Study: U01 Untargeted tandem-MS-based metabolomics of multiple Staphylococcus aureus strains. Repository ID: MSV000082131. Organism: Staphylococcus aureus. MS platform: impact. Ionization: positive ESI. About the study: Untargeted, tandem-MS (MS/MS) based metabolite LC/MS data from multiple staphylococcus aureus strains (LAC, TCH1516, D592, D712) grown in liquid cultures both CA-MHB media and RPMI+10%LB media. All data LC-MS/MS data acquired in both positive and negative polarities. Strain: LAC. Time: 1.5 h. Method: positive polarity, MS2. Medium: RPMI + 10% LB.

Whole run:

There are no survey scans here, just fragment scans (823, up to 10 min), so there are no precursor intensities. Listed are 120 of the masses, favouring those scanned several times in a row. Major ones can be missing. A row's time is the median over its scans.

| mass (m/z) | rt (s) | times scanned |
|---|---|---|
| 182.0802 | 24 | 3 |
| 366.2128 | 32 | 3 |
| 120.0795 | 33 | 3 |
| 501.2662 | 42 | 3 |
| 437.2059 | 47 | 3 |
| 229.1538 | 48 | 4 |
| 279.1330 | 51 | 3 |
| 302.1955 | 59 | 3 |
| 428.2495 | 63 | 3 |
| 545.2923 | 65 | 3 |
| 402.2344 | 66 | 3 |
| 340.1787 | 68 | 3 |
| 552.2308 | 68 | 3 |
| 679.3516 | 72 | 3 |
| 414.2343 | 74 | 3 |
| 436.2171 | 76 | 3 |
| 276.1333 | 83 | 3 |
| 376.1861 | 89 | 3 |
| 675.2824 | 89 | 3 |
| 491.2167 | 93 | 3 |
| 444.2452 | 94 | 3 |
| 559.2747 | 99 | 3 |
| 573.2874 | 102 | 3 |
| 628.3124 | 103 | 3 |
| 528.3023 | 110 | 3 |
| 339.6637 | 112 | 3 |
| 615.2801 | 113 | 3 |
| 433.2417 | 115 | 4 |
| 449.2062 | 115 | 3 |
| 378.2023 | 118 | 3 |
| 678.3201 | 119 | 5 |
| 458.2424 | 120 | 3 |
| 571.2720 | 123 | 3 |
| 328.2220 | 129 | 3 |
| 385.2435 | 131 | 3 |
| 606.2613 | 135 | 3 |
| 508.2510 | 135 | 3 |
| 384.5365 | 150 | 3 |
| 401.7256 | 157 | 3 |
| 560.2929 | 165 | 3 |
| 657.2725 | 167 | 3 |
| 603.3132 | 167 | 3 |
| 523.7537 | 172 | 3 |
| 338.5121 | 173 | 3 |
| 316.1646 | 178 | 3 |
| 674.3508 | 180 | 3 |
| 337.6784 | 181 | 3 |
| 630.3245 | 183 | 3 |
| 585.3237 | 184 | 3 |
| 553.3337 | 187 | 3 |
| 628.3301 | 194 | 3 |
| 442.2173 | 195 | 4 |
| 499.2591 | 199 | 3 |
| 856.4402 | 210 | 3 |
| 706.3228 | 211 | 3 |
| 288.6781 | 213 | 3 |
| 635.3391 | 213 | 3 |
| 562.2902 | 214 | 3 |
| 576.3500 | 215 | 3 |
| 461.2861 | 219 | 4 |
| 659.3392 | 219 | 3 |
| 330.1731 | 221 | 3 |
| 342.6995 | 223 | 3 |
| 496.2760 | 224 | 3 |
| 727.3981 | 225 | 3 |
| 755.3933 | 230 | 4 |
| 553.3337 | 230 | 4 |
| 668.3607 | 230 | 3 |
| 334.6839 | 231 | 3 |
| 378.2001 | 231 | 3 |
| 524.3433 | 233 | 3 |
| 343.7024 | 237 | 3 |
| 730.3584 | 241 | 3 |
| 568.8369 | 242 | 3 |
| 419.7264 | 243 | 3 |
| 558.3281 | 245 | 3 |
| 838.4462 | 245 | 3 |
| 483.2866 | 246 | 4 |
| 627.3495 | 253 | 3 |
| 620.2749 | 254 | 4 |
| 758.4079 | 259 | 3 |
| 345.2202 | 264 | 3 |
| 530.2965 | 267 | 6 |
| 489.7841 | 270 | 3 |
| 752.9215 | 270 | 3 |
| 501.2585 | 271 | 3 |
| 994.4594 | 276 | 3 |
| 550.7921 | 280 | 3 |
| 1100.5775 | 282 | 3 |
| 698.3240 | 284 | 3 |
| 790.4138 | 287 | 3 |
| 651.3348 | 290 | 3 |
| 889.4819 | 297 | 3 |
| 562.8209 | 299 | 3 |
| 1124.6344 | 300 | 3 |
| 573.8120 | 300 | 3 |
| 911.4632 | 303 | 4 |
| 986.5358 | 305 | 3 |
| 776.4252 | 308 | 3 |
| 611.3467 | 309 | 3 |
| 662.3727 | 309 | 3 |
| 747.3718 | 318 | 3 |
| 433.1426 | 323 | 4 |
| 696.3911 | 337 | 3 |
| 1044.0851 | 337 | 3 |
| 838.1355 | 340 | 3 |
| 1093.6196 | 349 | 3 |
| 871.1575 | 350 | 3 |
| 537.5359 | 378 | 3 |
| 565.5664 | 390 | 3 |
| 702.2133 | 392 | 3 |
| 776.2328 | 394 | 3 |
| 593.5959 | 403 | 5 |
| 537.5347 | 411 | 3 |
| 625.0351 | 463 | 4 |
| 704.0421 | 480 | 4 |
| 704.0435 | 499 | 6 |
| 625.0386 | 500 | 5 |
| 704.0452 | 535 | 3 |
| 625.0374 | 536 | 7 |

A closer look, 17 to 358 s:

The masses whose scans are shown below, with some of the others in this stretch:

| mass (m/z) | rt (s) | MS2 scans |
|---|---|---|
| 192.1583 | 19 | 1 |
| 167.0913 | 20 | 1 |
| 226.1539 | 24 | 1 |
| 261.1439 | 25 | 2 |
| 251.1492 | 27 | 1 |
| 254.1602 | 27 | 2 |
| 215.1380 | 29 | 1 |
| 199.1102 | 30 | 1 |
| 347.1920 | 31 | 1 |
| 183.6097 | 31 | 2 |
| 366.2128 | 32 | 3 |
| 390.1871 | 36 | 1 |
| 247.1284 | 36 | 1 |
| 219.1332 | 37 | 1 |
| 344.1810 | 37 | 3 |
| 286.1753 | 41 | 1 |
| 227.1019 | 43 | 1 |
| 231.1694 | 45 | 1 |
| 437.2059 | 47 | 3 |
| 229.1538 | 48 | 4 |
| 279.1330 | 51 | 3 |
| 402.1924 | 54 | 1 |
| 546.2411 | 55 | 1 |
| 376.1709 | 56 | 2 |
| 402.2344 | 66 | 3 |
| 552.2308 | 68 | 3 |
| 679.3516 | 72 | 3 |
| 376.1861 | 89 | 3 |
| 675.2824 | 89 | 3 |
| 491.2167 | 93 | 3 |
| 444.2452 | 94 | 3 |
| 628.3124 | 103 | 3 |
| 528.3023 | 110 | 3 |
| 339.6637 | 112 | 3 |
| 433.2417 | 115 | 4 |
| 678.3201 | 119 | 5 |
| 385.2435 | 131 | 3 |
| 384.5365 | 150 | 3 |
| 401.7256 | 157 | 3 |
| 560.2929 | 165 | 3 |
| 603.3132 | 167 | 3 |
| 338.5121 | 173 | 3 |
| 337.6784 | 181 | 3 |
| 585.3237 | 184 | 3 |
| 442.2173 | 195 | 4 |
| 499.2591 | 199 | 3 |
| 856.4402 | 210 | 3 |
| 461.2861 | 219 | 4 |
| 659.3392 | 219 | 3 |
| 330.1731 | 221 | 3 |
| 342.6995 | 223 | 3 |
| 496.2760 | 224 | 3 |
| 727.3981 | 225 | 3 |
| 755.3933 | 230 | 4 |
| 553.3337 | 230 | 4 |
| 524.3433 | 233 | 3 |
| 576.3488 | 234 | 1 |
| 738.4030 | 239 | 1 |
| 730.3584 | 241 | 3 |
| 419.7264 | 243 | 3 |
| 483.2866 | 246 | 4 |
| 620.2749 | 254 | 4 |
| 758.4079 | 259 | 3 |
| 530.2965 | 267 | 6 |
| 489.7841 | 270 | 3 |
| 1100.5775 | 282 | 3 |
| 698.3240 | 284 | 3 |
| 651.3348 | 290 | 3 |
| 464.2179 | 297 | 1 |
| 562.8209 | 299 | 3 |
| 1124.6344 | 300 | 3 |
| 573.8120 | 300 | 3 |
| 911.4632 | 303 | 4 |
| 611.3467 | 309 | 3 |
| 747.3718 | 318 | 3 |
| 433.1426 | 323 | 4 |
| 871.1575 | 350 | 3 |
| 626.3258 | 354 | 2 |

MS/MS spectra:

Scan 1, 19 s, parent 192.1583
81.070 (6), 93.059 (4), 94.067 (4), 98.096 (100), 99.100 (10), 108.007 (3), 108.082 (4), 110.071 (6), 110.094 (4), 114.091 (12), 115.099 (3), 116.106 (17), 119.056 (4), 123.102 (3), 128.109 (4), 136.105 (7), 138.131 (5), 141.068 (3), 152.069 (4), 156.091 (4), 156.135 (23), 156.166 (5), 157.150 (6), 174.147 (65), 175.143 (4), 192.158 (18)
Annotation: Tentatively Triisopropanolamine, CC(O)CN(CC(C)O)CC(C)O or a related isomer (C9H21NO3, [M+H]+). Confidence 0.53. Likely class: Organonitrogen compounds.
Annotated peaks: 81.070 C6H9+ | 98.096 C6H12N+ | 114.091 C6H12NO+ | 116.106 C6H14NO+ (C3H8O2 lost) | 174.147 C9H20NO2+ (H2O lost) | 192.158 C9H22NO3+ precursor
Ranked candidates for C9H21NO3 [M+H]+: Triisopropanolamine, CC(O)CN(CC(C)O)CC(C)O (0.38) | something else (0.62)

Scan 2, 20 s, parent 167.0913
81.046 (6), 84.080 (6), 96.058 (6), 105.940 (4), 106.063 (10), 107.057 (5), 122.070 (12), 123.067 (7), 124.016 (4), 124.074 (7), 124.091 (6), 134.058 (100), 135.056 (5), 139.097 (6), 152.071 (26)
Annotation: C7H11N4O+; most likely C7H10N4O as [M+H]+. No structure assigned. Confidence 0.78.
Annotated peaks: 84.080 C5H10N+ (C2HN3O lost) | 122.070 C6H8N3+ (CH3NO lost) | 139.097 C6H11N4+ (CO lost)

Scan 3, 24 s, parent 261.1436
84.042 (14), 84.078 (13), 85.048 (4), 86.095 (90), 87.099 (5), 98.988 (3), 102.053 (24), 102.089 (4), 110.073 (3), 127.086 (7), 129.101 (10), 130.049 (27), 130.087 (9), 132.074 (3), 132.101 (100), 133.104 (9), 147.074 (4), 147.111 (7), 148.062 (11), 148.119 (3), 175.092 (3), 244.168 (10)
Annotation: C11H21N2O5+; most likely C11H20N2O5 as [M+H]+. No structure assigned. Confidence 0.97. Likely class: Carboxylic acids and derivatives.
Annotated peaks: 84.042 C4H6NO+ | 86.095 C5H12N+ | 102.053 C4H8NO2+ | 127.086 C6H11N2O+ | 129.101 C6H13N2O+ | 130.049 C5H8NO3+ | 132.101 C6H14NO2+ | 147.111 C6H15N2O2+
Ranked candidates for C11H20N2O5 [M+H]+: Leu-Glu, CC(C)CC(N)C(=O)NC(CCC(=O)O)C(=O)O (0.07) | Isoleucylglutamate, CCC(C)C(N)C(=O)NC(CCC(=O)O)C(=O)O (0.04) | something else (0.89)

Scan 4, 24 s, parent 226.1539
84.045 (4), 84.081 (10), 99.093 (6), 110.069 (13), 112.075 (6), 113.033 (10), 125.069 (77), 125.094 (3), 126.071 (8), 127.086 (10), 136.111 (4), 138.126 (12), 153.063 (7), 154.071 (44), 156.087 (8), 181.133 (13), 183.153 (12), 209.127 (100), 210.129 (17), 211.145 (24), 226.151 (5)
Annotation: C11H20N3O2+; most likely C11H19N3O2 as [M+H]+. No structure assigned. Confidence 0.86. Likely class: Carboxylic acids and derivatives.
Annotated peaks: 84.081 C5H10N+ | 110.069 C5H8N3+ | 112.075 C6H10NO+ | 113.033 C4H5N2O2+ | 125.069 C6H9N2O+ | 127.086 C6H11N2O+ (C5H9NO lost) | 138.126 C9H16N+ (C2H4N2O2 lost) | 181.133 C10H17N2O+ (CH3NO lost) | 209.127 C11H17N2O2+ (NH3 lost) | 226.151 C11H20N3O2+ precursor
Ranked candidates for C11H19N3O2 [M+H]+: NCCCCC1NC(=O)C2CCCN2C1=O (0.39) | something else (0.61)

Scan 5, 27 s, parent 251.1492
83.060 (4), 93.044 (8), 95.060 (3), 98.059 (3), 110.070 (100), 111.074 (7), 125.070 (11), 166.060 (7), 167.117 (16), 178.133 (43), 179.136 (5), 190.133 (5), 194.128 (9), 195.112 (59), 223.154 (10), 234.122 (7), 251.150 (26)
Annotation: C12H19N4O2+; most likely C12H18N4O2 as [M+H]+. No structure assigned. Confidence 0.85. Likely class: Carboxylic acids and derivatives.
Annotated peaks: 93.044 C5H5N2+ | 110.070 C5H8N3+ | 125.070 C6H9N2O+ | 166.060 C7H8N3O2+ (C5H11N lost) | 167.117 C9H15N2O+ (C3H4N2O lost) | 178.133 C10H16N3+ (C2H3NO2 lost) | 190.133 C11H16N3+ (CH3NO2 lost) | 194.128 C10H16N3O+ (C2H3NO lost) | 195.112 C10H15N2O2+ (C2H4N2 lost) | 223.154 C11H19N4O+ (CO lost) | 234.122 C12H16N3O2+ (NH3 lost) | 251.150 C12H19N4O2+ precursor
Ranked candidates for C12H18N4O2 [M+H]+: Cyclo(histidyl-leucyl), CC(C)CC1NC(=O)C(Cc2cnc[nH]2)NC1=O (0.37) | something else (0.63)

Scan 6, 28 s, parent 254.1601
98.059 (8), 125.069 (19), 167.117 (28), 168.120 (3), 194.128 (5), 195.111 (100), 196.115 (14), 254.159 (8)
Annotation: Tentatively Verpacamide A, NC(N)=NCCCC1NC(=O)C2CCCN2C1=O or a related isomer (C11H19N5O2, [M+H]+). Confidence 0.68. Likely class: Carboxylic acids and derivatives.
Annotated peaks: 98.059 C5H8NO+ | 125.069 C6H9N2O+ | 167.117 C9H15N2O+ (C2H5N3O lost) | 194.128 C10H16N3O+ (CH4N2O lost) | 195.111 C10H15N2O2+ (CH5N3 lost) | 254.159 C11H20N5O2+ precursor

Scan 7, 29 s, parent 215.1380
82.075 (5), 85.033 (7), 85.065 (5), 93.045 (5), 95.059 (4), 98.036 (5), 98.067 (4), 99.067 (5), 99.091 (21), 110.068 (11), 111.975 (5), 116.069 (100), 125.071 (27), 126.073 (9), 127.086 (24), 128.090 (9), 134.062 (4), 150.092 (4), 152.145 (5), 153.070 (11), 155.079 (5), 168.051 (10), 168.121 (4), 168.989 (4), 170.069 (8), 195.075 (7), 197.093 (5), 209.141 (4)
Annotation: Tentative composition C10H19N2O3+. Confidence 0.58.
Annotated peaks: 85.065 C5H9O+ | 93.045 C5H5N2+ | 99.091 C5H11N2+ | 116.069 C5H10NO2+ (C5H9NO lost) | 125.071 C6H9N2O+ (C4H10O2 lost) | 127.086 C6H11N2O+ (C4H8O2 lost)

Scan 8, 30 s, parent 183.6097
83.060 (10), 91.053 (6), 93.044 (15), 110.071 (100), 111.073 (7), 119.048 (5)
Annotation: Formula: undetermined. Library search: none.

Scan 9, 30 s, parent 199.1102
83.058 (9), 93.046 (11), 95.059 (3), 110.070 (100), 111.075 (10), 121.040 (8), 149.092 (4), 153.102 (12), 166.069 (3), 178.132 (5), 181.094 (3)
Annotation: C9H15N2O3+; most likely C9H14N2O3 as [M+H]+. No structure assigned.

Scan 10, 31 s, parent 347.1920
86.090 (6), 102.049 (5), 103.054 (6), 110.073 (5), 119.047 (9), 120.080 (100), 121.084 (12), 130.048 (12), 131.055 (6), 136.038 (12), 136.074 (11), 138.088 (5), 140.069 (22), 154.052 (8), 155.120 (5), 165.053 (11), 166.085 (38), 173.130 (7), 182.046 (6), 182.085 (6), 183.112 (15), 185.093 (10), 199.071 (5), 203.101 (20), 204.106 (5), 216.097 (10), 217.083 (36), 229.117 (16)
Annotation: C14H27N4O6+; most likely C14H26N4O6 as [M+H]+. No structure assigned. A better scan would help confirm this. Confidence 0.87.
Annotated peaks: 103.054 C8H7+ | 120.080 C8H10N+ | 136.038 C7H6NO2+ | 136.074 C8H10NO+ | 138.088 C3H12N3O3+ | 140.069 C7H10NO2+ | 165.053 C9H9O3+ | 166.085 C9H12NO2+ | 183.112 C9H15N2O2+ | 199.071 C8H11N2O4+ | 203.101 C8H15N2O4+ | 216.097 C8H14N3O4+ | 229.117 C10H17N2O4+

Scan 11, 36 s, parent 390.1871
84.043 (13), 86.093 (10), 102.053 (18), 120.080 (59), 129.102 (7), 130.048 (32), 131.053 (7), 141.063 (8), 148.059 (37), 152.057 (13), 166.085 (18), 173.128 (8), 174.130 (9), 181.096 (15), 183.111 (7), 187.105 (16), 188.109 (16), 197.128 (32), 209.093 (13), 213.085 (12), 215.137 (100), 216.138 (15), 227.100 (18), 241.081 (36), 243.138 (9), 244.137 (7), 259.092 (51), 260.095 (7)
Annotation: Tentatively Leu-Glu-Glu, CC(C)CC(N)C(=O)NC(CCC(=O)O)C(=O)NC(CCC(=O)O)C(=O)O or a related isomer (C16H27N3O8, [M+H]+). Confidence 0.51.
Annotated peaks: 84.043 C4H6NO+ | 102.053 C4H8NO2+ | 120.080 C8H10N+ | 129.102 C6H13N2O+ | 130.048 C5H8NO3+ | 148.059 C5H10NO4+ | 166.085 C9H12NO2+ | 173.128 C8H17N2O2+ | 181.096 C9H13N2O2+ | 183.111 C9H15N2O2+ | 187.105 C8H15N2O3+ | 197.128 C10H17N2O2+ | 213.085 C9H13N2O4+ | 215.137 C10H19N2O3+ | 216.138 C14H18NO+ | 227.100 C10H15N2O4+ | 241.081 C10H13N2O5+ | 259.092 C10H15N2O6+
Ranked candidates for C16H27N3O8 [M+H]+: Leu-Glu-Glu, CC(C)CC(N)C(=O)NC(CCC(=O)O)C(=O)NC(CCC(=O)O)C(=O)O (0.07) | Ile-Glu-Glu, CCC(C)C(N)C(=O)NC(CCC(=O)O)C(=O)NC(CCC(=O)O)C(=O)O (0.05) | something else (0.88)

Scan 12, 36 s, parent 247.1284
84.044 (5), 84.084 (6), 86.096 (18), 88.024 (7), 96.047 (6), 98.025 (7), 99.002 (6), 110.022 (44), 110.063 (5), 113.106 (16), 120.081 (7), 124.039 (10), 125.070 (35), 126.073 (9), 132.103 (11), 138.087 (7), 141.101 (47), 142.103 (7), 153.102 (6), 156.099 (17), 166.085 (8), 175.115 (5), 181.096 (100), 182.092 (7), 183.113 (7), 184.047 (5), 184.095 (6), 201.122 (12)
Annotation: Tentatively aspartylleucine, CC(C)CC(NC(=O)C(N)CC(=O)O)C(=O)O or a related isomer (C10H18N2O5, [M+H]+). Confidence 0.53. Likely class: Carboxylic acids and derivatives.
Annotated peaks: 84.044 C4H6NO+ | 86.096 C5H12N+ | 110.022 C5H4NO2+ | 113.106 C6H13N2+ | 120.081 C8H10N+ | 124.039 C6H6NO2+ | 125.070 C6H9N2O+ | 141.101 C7H13N2O+ | 153.102 C8H13N2O+ (C2H6O4 lost) | 166.085 C9H12NO2+ | 181.096 C9H13N2O2+ | 183.113 C9H15N2O2+ (CH2O2 + H2O lost) | 184.095 C9H14NO3+ (CH5NO2 lost) | 201.122 C9H17N2O3+ (CH2O2 lost)

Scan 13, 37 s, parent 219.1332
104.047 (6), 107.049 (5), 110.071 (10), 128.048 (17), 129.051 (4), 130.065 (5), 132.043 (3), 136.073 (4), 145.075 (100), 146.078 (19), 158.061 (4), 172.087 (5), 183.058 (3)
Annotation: Composition C9H19N2O4+; not identified further. A better scan would help confirm this.

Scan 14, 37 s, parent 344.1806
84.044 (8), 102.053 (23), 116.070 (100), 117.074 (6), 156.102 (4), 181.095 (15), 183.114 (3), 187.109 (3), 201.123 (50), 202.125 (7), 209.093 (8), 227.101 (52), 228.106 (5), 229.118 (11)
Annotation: Tentatively Glu-Val-Pro, CC(C)C(NC(=O)C(N)CCC(=O)O)C(=O)N1CCCC1C(=O)O or a related isomer (C15H25N3O6, [M+H]+). Confidence 0.56. Likely class: Carboxylic acids and derivatives.
Annotated peaks: 84.044 C4H6NO+ | 102.053 C4H8NO2+ | 116.070 C5H10NO2+ | 181.095 C9H13N2O2+ | 201.123 C9H17N2O3+ | 227.101 C10H15N2O4+ | 229.118 C10H17N2O4+

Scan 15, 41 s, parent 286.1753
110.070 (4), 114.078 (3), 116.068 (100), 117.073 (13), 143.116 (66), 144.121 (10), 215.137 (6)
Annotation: C13H24N3O4+; most likely C13H23N3O4 as [M+H]+. No structure assigned. Some main peaks are unassigned, so the spectrum may be mixed.

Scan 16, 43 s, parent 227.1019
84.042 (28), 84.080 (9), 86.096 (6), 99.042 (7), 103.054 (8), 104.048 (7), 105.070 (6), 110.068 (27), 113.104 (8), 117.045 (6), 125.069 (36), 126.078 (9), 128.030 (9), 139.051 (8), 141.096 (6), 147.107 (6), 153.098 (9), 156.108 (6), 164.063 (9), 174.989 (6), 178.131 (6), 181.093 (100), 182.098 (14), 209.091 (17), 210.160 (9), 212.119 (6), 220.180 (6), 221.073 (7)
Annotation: C10H15N2O4+; most likely C10H14N2O4 as [M+H]+. No structure assigned.

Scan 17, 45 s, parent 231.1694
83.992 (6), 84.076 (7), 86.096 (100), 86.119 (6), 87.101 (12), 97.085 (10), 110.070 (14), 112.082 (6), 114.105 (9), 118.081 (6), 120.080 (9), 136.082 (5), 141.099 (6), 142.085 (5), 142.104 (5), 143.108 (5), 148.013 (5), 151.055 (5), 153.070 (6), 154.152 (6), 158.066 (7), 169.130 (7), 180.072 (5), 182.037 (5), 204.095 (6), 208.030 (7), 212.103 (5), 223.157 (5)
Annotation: C11H23N2O3+; most likely C11H22N2O3 as [M+H]+. No structure assigned. Confidence 0.84. Likely class: Carboxylic acids and derivatives.
Annotated peaks: 86.096 C5H12N+ | 120.080 C8H10N+ | 142.085 C7H12NO2+ (C4H11NO lost)

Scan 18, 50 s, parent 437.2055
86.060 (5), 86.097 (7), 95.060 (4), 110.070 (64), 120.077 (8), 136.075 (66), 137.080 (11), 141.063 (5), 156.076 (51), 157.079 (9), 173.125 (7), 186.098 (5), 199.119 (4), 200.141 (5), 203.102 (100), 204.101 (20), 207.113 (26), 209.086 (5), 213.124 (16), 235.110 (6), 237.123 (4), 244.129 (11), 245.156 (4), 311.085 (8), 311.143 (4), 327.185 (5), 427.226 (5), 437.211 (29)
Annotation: C20H29N4O7+; most likely C20H28N4O7 as [M+H]+. No structure assigned. A better scan would help confirm this. Confidence 0.80.
Annotated peaks: 86.060 C4H8NO+ | 86.097 C5H12N+ | 95.060 C5H7N2+ | 110.070 C5H8N3+ | 120.077 C3H10N3O2+ | 136.075 C8H10NO+ | 156.076 C6H10N3O2+ | 200.141 C14H18N+ | 203.102 C8H15N2O4+ | 204.101 C12H14NO2+ | 207.113 C11H15N2O2+ | 209.086 C5H13N4O5+ | 235.110 C17H15O+ | 237.123 C12H17N2O3+ | 244.129 C10H18N3O4+ | 311.085 C13H15N2O7+
Ranked candidates for C20H28N4O7 [M+H]+: CC(NC(=O)C(N)Cc1ccc(O)cc1)C(=O)N1CCCC1C(=O)NC(CO)C(=O)O (in silico) (0.10) | something else (0.90)

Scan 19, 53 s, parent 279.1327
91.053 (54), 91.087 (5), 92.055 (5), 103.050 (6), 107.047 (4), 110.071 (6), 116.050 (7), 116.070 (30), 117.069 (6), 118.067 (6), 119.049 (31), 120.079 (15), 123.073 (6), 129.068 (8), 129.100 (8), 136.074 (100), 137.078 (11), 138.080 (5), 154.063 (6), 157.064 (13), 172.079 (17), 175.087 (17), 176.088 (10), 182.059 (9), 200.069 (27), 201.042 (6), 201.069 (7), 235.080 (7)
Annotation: [M+H]+ of C14H18N2O4; probably tyrosyl-proline, NC(Cc1ccc(O)cc1)C(=O)N1CCCC1C(=O)O or a near isomer. A better scan would help confirm this. Confidence 0.81.
Annotated peaks: 91.053 C7H7+ | 91.087 C3H11N2O+ | 103.050 C3H7N2O2+ | 107.047 C7H7O+ | 116.070 C5H10NO2+ | 117.069 C9H9+ | 119.049 C8H7O+ | 129.068 C10H9+ | 136.074 C8H10NO+ | 154.063 C11H8N+ | 157.064 C11H9O+ | 182.059 C12H8NO+ | 200.069 C12H10NO2+

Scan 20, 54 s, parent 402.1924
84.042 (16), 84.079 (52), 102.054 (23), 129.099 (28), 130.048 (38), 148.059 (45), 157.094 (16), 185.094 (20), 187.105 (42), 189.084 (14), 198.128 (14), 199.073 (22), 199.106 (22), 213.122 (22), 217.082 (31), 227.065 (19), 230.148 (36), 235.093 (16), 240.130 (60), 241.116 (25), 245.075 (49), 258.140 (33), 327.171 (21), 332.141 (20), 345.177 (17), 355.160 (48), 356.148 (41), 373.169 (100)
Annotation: Losses from the precursor: C2H6O to 356.148. Fragments with one fitting formula: 102.054 C4H8NO2+. Formula: undetermined. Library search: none.

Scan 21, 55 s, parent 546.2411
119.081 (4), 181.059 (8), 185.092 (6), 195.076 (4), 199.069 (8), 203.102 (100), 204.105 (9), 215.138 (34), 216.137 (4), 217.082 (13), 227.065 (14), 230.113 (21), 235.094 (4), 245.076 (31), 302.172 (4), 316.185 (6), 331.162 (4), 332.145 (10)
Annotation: C22H36N5O11+; most likely C22H35N5O11 as [M+H]+. No structure assigned. Confidence 0.89.
Annotated peaks: 181.059 C8H9N2O3+ | 185.092 C8H13N2O3+ | 195.076 C9H11N2O3+ | 199.069 C8H11N2O4+ | 203.102 C8H15N2O4+ | 215.138 C10H19N2O3+ | 216.137 C14H18NO+ | 217.082 C8H13N2O5+ | 227.065 C9H11N2O5+ | 245.076 C9H13N2O6+ | 316.185 C14H26N3O5+
Ranked candidates for C22H35N5O11 [M+H]+: CC(C)C(NC(=O)C(CCC(=O)O)NC(=O)C(N)CC(=O)O)C(=O)N1CCCC1C(=O)NC(CO)C(=O)O (in silico) (0.13) | CC(C)C(NC(=O)C(CC(=O)O)NC(=O)C(N)CCC(=O)O)C(=O)N1CCCC1C(=O)NC(CO)C(=O)O (in silico) (0.04) | something else (0.83)

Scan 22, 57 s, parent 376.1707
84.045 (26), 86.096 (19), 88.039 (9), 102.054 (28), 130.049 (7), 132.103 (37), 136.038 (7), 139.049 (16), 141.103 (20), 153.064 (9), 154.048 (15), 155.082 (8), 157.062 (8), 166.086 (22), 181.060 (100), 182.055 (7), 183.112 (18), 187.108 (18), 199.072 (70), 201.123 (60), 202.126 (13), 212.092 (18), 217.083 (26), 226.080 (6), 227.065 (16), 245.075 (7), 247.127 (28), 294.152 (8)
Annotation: Tentatively Glu-Asp-Leu, CC(C)CC(NC(=O)C(CC(=O)O)NC(=O)C(N)CCC(=O)O)C(=O)O or a related isomer (C15H25N3O8, [M+H]+). Confidence 0.50. Likely class: Polypeptides.
Annotated peaks: 84.045 C4H6NO+ | 86.096 C5H12N+ | 88.039 C3H6NO2+ | 102.054 C4H8NO2+ | 130.049 C5H8NO3+ | 136.038 C7H6NO2+ | 139.049 C6H7N2O2+ | 153.064 C7H9N2O2+ | 154.048 C7H8NO3+ | 166.086 C9H12NO2+ | 181.060 C8H9N2O3+ | 182.055 C7H8N3O3+ | 183.112 C9H15N2O2+ | 187.108 C8H15N2O3+ | 201.123 C9H17N2O3+ | 212.092 C10H14NO4+ | 217.083 C13H13O3+ | 226.080 C9H12N3O4+ | 227.065 C9H11N2O5+ | 245.075 C9H13N2O6+ | 247.127 C10H19N2O5+ | 294.152 C12H24NO7+ (C3H2N2O lost)
Ranked candidates for C15H25N3O8 [M+H]+: Glu-Asp-Leu, CC(C)CC(NC(=O)C(CC(=O)O)NC(=O)C(N)CCC(=O)O)C(=O)O (0.18) | Glu-Asp-Ile, CCC(C)C(NC(=O)C(CC(=O)O)NC(=O)C(N)CCC(=O)O)C(=O)O (0.08) | something else (0.74)

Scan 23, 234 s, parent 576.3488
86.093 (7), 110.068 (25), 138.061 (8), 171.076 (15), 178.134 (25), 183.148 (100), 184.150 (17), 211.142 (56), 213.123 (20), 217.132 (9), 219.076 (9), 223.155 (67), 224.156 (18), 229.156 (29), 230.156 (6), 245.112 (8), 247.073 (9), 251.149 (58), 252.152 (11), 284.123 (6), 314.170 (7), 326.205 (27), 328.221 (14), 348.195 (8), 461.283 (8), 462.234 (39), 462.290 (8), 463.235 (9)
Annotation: C28H46N7O6+; most likely C28H45N7O6 as [M+H]+. No structure assigned. Confidence 0.89. Likely class: Polypeptides.
Annotated peaks: 171.076 C7H11N2O3+ | 183.148 C10H19N2O+ | 211.142 C11H19N2O2+ | 213.123 C10H17N2O3+ | 217.132 C13H17N2O+ | 219.076 C11H11N2O3+ | 348.195 C12H26N7O5+ | 462.234 C22H32N5O6+ | 462.290 C25H40N3O5+
Ranked candidates for C28H45N7O6 [M+H]+: CC(C)CC(NC(=O)C1CCCN1C(=O)C(CC(C)C)NC(=O)C(N)Cc1cnc[nH]1)C(=O)N1CCCC1C(=O)O (0.18) | CCC(C)C(NC(=O)C(N)Cc1cnc[nH]1)C(=O)N1CCCC1C(=O)NC(CC(C)C)C(=O)N1CCCC1C(=O)O (in silico) (0.07) | CCC(C)C(NC(=O)C1CCCN1C(=O)C(NC(=O)C(N)Cc1cnc[nH]1)C(C)CC)C(=O)N1CCCC1C(=O)O (in silico) (0.05) | CC(C)CC(N)C(=O)NC(Cc1cnc[nH]1)C(=O)N1CCCC1C(=O)NC(CC(C)C)C(=O)N1CCCC1C(=O)O (in silico) (0.03) | something else (0.67)

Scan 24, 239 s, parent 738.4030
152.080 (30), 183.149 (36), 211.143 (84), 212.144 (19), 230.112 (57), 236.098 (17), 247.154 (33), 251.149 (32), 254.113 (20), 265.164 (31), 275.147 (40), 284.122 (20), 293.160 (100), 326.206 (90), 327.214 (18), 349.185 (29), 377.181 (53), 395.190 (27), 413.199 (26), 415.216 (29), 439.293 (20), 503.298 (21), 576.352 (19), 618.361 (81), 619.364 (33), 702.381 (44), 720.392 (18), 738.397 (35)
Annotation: C34H56N7O11+; most likely C34H55N7O11 as [M+H]+. No structure assigned. Confidence 0.77.
Annotated peaks: 152.080 C7H10N3O+ | 183.149 C10H19N2O+ | 211.143 C11H19N2O2+ | 236.098 C6H14N5O5+ | 702.381 C34H52N7O9+ (2 H2O lost) | 720.392 C34H54N7O10+ (H2O lost) | 738.397 C34H56N7O11+ precursor

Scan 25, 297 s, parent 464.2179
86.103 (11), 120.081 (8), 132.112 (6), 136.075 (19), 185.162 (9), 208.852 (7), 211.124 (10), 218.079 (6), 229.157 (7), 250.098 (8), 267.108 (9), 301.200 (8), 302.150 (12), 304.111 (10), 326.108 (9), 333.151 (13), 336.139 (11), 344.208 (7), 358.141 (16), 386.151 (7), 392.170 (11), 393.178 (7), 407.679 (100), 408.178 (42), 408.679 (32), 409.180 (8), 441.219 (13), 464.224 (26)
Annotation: Fragments with one fitting formula: 132.112 C5H14N3O+, 120.081 C8H10N+. Formula: undetermined. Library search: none.

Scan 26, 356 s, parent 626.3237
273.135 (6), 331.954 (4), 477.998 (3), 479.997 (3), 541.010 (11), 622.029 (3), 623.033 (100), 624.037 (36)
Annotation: Tentative composition C31H44N7O7+. Some main peaks are unassigned, so the spectrum may be mixed.

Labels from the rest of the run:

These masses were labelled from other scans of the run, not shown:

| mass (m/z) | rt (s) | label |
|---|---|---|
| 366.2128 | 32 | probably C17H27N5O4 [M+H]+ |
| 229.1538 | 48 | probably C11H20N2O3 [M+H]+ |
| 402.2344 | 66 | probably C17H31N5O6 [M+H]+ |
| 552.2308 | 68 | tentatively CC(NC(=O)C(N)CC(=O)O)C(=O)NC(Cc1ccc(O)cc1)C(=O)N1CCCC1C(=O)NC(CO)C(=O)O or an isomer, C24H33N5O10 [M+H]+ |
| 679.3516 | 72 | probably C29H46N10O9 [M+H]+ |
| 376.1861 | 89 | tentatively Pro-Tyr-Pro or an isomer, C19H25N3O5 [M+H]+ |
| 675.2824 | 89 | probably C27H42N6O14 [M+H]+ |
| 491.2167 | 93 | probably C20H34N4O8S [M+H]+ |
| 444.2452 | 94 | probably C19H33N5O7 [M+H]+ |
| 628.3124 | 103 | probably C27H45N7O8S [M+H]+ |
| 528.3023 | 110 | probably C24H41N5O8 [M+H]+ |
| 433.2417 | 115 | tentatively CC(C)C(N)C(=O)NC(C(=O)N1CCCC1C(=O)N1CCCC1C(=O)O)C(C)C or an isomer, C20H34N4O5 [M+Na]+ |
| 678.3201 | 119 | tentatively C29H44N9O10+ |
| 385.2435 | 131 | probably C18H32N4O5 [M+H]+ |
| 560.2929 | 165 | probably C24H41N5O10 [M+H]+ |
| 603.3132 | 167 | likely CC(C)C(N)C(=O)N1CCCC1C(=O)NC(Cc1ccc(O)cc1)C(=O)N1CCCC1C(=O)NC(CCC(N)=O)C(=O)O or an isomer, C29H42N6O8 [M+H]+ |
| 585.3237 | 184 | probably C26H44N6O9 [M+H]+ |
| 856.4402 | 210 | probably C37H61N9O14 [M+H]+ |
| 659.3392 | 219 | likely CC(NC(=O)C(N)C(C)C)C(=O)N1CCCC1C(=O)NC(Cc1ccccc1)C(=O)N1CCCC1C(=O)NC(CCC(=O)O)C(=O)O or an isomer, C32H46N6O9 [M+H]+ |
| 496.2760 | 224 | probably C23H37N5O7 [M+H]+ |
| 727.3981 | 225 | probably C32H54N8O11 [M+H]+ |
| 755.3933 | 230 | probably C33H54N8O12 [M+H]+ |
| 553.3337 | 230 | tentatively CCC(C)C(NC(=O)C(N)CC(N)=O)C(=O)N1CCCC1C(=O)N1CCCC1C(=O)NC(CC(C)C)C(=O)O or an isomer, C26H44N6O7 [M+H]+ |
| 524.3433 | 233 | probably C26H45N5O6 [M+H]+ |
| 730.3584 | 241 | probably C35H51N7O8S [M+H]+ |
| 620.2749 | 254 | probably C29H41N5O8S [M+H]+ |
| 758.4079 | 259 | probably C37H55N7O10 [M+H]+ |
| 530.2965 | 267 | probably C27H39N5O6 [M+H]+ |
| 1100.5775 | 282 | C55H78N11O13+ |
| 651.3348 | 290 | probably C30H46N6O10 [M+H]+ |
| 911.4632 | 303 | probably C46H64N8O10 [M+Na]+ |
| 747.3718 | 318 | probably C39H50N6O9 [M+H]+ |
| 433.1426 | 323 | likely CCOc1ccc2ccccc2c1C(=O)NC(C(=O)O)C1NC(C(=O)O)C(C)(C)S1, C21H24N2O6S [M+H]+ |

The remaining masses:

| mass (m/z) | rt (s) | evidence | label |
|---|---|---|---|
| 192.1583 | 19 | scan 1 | tentatively Triisopropanolamine or an isomer, C9H21NO3 [M+H]+, usually a lab contaminant |
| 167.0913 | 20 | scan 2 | probably C7H10N4O [M+H]+ |
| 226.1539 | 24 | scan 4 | probably C11H19N3O2 [M+H]+ |
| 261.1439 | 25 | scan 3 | probably C11H20N2O5 [M+H]+ |
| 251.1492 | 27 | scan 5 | probably C12H18N4O2 [M+H]+ |
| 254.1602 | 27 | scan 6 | tentatively Verpacamide A or an isomer, C11H19N5O2 [M+H]+ |
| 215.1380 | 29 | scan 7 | tentatively C10H19N2O3+ |
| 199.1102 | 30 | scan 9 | probably C9H14N2O3 [M+H]+ |
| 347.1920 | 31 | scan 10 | probably C14H26N4O6 [M+H]+ |
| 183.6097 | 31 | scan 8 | unassigned |
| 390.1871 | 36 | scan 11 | tentatively Leu-Glu-Glu or an isomer, C16H27N3O8 [M+H]+ |
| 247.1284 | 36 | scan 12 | tentatively aspartylleucine or an isomer, C10H18N2O5 [M+H]+ |
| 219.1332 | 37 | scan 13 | probably C9H19N2O4+ |
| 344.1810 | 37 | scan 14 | tentatively Glu-Val-Pro or an isomer, C15H25N3O6 [M+H]+ |
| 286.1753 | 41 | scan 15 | probably C13H23N3O4 [M+H]+ (the spectrum may be mixed) |
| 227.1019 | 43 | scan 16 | probably C10H14N2O4 [M+H]+ |
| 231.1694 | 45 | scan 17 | probably C11H22N2O3 [M+H]+ |
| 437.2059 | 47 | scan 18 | probably C20H28N4O7 [M+H]+ |
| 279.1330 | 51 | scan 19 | likely tyrosyl-proline or an isomer, C14H18N2O4 [M+H]+ |
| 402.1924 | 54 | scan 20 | unassigned |
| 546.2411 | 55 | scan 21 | probably C22H35N5O11 [M+H]+ |
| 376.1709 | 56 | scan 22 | tentatively Glu-Asp-Leu or an isomer, C15H25N3O8 [M+H]+ |
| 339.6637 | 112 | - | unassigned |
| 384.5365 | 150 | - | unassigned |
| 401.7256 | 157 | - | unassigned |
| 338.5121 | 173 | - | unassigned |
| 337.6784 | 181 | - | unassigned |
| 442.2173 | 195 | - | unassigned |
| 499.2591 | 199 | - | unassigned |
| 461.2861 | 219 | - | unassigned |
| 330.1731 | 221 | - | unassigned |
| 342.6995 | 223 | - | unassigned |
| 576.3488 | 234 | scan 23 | probably C28H45N7O6 [M+H]+ |
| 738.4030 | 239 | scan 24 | probably C34H55N7O11 [M+H]+ |
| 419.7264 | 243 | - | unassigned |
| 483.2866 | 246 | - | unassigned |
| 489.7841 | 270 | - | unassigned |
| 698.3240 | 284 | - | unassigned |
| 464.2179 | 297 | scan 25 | unassigned |
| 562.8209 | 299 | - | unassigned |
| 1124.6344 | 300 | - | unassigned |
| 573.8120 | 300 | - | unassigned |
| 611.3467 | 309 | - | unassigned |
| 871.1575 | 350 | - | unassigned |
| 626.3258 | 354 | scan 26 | tentatively C31H44N7O7+ (the spectrum may be mixed) |